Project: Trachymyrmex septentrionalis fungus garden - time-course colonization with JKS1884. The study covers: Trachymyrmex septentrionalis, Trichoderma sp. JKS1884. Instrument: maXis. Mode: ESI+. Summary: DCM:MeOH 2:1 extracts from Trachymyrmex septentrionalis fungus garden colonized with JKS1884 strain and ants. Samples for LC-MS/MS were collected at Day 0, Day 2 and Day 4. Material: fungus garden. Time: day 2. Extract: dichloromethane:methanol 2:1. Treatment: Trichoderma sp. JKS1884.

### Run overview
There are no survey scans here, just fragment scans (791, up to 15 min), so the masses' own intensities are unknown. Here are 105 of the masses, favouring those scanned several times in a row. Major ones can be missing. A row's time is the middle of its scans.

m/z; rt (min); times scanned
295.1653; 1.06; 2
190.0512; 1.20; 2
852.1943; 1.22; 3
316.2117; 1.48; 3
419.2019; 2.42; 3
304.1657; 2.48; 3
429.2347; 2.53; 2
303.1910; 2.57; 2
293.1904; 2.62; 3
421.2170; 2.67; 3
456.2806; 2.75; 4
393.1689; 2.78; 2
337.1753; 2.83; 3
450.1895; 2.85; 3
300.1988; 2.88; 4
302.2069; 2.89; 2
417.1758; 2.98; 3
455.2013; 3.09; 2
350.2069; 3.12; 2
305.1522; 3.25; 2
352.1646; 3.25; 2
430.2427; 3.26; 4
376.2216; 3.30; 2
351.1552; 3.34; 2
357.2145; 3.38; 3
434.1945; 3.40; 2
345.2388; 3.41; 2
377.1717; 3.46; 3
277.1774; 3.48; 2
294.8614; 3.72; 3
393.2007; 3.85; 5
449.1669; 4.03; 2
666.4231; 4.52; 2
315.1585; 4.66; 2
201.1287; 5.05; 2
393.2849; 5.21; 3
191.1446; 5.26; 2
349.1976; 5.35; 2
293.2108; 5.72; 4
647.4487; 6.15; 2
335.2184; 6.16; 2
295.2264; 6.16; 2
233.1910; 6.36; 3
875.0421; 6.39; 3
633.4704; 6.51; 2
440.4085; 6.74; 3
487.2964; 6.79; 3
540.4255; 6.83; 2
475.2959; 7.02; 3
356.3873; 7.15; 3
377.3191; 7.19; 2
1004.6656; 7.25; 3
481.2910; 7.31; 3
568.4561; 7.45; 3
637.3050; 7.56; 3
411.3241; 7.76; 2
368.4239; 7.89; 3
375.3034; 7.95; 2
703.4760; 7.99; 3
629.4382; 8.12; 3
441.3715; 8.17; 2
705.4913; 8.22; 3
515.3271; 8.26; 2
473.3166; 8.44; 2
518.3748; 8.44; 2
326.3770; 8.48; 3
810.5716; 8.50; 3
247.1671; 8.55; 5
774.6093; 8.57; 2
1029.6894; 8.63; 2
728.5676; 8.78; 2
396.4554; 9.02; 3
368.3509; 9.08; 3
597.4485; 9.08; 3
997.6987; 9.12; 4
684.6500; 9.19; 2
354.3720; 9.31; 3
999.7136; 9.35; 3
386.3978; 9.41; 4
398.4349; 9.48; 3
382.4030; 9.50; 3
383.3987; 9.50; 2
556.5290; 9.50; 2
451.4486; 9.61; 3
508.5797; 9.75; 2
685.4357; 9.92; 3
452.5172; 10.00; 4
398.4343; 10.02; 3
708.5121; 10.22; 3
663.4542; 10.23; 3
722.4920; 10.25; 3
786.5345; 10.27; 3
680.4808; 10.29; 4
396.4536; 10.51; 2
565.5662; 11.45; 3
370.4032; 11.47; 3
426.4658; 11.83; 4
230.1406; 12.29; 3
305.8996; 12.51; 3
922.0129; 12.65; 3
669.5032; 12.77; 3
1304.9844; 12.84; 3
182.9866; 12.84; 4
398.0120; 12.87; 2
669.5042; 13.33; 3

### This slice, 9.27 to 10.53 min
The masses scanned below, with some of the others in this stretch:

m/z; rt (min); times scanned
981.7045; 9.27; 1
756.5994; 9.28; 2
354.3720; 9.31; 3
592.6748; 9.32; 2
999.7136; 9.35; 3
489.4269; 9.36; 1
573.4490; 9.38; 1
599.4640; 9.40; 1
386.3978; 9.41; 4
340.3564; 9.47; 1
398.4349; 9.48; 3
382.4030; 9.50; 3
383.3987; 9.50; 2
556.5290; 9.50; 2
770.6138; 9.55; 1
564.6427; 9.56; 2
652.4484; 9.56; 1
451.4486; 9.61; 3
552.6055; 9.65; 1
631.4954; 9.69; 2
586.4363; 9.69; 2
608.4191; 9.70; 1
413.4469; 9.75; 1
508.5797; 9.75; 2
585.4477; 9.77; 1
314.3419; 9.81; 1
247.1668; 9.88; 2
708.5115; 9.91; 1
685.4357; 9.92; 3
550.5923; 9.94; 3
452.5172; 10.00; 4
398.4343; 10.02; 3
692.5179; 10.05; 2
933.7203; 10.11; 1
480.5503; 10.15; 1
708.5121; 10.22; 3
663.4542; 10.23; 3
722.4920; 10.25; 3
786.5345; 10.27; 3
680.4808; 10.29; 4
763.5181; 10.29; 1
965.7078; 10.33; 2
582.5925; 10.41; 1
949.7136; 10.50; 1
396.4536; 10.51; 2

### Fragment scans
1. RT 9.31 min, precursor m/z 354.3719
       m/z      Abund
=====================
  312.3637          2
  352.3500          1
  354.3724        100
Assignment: C23H48NO+; most likely C23H47NO as [M+H]+. No structure assigned. Estimated probability 0.72.
Chance of each structure for C23H47NO [M+H]+:
  CCCCCCCCCCCCCCCCCCCCCNC(C)=O (in silico) (0.14)
  N-icosyl-N-methylacetamide, CCCCCCCCCCCCCCCCCCCCN(C)C(C)=O (0.07)
  other (0.79)
Peaks:
  312.3637 C21H46N+
  354.3724 C23H48NO+ (precursor)

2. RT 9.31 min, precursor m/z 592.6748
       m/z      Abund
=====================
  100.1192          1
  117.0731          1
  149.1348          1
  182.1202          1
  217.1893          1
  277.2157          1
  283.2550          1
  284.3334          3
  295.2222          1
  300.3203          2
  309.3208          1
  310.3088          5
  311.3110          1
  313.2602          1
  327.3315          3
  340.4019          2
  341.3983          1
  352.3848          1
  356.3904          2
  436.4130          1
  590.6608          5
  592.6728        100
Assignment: No formula scored well. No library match.

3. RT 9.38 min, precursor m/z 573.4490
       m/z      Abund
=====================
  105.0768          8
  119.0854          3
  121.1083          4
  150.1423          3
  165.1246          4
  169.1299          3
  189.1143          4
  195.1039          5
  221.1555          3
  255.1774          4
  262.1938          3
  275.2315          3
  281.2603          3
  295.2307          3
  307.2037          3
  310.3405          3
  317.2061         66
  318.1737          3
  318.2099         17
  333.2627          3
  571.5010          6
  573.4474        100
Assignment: Best ion formula, uncertain: C34H62NaO5+. A better scan would help confirm this.

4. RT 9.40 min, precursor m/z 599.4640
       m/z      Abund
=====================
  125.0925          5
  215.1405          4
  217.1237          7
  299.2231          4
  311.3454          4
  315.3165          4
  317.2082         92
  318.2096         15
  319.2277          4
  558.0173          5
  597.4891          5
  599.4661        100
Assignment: Best ion formula, uncertain: C36H64NaO5+. A better scan would help confirm this.

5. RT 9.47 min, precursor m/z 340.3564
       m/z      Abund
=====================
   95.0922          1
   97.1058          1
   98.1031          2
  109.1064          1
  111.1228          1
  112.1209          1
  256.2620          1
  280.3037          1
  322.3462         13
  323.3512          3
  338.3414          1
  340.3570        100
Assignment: Ion formula C22H46NO+; adduct and structure open. A better scan would help confirm this.

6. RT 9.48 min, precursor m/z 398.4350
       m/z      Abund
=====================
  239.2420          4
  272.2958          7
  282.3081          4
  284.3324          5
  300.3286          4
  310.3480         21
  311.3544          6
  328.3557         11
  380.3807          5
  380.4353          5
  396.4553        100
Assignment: Best ion formula, uncertain: C26H56NO+. Much of the strong signal is not assigned to this ion.

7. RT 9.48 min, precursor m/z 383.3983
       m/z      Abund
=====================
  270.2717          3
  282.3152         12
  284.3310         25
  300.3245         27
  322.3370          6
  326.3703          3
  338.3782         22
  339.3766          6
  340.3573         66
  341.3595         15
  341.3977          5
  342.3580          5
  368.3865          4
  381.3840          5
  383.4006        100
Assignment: Ion formula C24H51N2O+; adduct and structure open. Estimated probability 0.99.
Peaks:
  282.3152 C19H40N+
  284.3310 C19H42N+
  338.3782 C23H48N+
  339.3766 C22H47N2+
  340.3573 C22H46NO+
  383.4006 C24H51N2O+ (precursor)

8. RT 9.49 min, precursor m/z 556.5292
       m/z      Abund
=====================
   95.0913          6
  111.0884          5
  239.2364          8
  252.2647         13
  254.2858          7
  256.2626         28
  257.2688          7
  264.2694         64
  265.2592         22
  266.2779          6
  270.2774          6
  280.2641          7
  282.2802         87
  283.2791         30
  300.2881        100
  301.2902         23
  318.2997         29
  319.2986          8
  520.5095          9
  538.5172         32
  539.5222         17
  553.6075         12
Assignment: Ion formula C34H70NO4+; adduct and structure open. A better scan would help confirm this.

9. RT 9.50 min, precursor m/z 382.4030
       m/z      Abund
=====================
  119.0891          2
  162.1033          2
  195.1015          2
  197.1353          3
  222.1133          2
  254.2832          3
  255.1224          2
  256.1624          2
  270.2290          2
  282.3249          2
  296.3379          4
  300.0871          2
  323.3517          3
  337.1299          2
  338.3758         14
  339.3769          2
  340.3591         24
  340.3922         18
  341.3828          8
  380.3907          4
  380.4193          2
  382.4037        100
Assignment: Best ion formula, uncertain: C25H52NO+. A better scan would help confirm this.

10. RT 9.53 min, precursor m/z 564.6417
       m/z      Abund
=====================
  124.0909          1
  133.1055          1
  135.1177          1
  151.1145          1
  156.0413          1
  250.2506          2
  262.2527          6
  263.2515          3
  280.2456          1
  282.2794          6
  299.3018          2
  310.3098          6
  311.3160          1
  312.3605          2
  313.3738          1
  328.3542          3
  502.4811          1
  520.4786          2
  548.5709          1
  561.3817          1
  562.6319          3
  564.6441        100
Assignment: Best ion formula, uncertain: C39H82N+.

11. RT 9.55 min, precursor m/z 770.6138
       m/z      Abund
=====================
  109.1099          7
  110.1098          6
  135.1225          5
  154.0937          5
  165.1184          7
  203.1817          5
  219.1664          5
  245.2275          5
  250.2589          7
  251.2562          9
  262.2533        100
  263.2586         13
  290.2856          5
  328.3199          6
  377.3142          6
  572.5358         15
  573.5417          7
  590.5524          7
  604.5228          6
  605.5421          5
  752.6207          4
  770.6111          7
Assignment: C44H84NO9+; most likely C44H83NO9 as [M+H]+. No structure assigned. Estimated probability 0.92.
Peaks:
  203.1817 C15H23+
  245.2275 C18H29+
  262.2533 C18H32N+
  290.2856 C20H36N+
  572.5358 C42H68+•
  590.5524 C38H72NO3+
  770.6111 C44H84NO9+ (precursor)

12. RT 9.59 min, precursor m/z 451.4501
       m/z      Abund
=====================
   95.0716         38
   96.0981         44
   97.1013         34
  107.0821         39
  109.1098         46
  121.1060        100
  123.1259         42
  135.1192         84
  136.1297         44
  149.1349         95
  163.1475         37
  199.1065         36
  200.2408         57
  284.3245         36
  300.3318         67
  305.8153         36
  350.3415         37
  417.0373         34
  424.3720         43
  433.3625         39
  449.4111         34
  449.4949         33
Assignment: Best ion formula, uncertain: C30H59O2+. Much of the strong signal is not assigned to this ion.

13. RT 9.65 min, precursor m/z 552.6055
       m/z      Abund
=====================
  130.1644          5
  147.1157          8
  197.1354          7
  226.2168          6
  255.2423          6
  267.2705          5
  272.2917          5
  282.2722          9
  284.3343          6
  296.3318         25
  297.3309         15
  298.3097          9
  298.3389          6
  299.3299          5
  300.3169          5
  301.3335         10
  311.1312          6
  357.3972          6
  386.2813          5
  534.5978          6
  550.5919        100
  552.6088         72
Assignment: Best ion formula, uncertain: C37H78NO+.

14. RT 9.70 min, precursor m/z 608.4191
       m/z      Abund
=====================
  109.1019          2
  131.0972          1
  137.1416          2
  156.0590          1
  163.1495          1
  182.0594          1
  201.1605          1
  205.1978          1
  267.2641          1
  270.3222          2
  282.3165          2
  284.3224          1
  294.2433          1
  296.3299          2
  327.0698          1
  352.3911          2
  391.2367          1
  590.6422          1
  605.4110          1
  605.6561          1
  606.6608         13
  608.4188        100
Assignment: Best ion formula, uncertain: C36H60NNaO3P+. Another ion of the same compound would help confirm this.

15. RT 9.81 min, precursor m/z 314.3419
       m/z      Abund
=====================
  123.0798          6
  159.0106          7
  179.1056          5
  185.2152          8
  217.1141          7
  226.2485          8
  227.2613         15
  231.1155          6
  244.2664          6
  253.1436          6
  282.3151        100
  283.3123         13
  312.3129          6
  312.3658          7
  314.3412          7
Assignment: Best ion formula, uncertain: C20H44NO+. A better scan would help confirm this. Estimated probability 0.79.
Peaks:
  244.2664 C15H34NO+
  282.3151 C19H40N+
  314.3412 C20H44NO+ (precursor)

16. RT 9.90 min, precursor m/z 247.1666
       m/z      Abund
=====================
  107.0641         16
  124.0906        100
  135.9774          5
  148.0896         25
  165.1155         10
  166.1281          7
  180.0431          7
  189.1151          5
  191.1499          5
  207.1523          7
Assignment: Best ion formula, uncertain: C12H19N6+. A better scan would help confirm this. Much of the strong signal is not assigned to this ion.

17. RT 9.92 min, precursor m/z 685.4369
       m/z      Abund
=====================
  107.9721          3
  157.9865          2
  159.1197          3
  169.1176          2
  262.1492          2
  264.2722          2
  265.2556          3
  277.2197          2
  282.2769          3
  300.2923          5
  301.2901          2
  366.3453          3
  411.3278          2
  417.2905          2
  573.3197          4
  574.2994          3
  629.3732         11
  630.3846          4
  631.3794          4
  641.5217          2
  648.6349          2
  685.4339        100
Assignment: Best ion formula, uncertain: C42H63NaO4P+. Another ion of the same compound would help confirm this.

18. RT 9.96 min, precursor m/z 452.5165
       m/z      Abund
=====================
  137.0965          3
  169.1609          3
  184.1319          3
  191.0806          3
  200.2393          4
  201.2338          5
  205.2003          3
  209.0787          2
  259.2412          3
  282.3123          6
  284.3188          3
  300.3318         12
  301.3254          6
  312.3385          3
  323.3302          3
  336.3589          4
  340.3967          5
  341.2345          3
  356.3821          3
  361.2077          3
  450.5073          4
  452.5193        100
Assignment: Best ion formula, uncertain: C31H66N+. A better scan would help confirm this.

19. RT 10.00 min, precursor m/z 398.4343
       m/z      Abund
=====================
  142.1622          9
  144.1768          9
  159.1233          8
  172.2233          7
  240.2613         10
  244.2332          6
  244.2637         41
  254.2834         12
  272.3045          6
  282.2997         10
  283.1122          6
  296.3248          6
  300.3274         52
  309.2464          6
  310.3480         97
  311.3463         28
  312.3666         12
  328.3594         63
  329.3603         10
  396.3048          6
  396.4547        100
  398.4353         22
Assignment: Best ion formula, uncertain: C26H56NO+. A better scan would help confirm this. Estimated probability 0.81.
Peaks:
  244.2637 C15H34NO+
  300.3274 C19H42NO+
  310.3480 C21H44N+
  328.3594 C21H46NO+
  398.4353 C26H56NO+ (precursor)

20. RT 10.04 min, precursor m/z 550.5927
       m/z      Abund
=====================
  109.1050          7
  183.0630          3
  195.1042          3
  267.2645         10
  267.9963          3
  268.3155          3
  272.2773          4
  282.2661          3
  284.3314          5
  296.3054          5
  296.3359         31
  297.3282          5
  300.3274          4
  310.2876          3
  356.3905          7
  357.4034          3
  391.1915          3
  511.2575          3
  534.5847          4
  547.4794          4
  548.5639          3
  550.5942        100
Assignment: Best ion formula, uncertain: C37H76NO+. A better scan would help confirm this.

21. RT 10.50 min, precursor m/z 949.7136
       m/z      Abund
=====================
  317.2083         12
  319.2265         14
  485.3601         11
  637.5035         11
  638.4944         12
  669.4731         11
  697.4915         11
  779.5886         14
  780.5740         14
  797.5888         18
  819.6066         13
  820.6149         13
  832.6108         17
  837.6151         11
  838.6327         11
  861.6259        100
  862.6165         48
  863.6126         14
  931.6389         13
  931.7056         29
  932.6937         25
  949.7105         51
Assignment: Losses from the precursor: NH3 to 932.6937, H2O to 931.7056. No formula scored well. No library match.

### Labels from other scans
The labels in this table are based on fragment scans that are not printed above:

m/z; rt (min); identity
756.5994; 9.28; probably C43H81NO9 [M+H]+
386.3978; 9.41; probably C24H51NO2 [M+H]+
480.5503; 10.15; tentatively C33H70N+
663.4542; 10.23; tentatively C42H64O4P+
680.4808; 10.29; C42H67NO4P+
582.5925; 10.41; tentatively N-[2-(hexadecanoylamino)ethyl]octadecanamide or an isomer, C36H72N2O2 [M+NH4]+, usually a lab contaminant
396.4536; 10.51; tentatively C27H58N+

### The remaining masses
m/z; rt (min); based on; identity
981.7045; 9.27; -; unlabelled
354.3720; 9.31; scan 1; probably C23H47NO [M+H]+
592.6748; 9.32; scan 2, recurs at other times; unlabelled (perhaps background, or a peak's tail)
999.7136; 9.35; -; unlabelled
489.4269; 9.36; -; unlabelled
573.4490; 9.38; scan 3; tentatively C34H62NaO5+
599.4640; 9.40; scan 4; tentatively C36H64NaO5+
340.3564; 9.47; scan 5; probably C22H46NO+
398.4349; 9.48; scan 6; tentatively C26H56NO+ (the spectrum may be mixed)
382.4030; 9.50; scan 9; tentatively C25H52NO+
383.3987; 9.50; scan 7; C24H51N2O+
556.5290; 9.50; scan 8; probably C34H70NO4+
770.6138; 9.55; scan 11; probably C44H83NO9 [M+H]+
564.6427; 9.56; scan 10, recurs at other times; tentatively C39H82N+ (perhaps background, or a peak's tail)
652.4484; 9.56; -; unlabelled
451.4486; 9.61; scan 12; tentatively C30H59O2+ (the spectrum may be mixed)
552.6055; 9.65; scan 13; tentatively C37H78NO+
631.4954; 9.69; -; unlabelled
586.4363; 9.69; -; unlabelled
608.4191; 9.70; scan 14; tentatively C36H60NNaO3P+
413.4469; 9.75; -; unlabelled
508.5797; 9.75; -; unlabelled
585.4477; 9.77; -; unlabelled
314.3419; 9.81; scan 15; tentatively C20H44NO+
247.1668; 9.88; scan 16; tentatively C12H19N6+ (the spectrum may be mixed)
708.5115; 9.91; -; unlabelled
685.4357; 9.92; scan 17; tentatively C42H63NaO4P+
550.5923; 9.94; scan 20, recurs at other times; tentatively C37H76NO+ (perhaps background, or a peak's tail)
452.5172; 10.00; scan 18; tentatively C31H66N+
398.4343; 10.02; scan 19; tentatively C26H56NO+
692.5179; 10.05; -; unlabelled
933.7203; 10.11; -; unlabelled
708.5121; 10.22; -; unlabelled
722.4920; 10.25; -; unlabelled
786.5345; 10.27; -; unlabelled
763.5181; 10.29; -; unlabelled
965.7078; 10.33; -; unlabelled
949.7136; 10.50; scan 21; unlabelled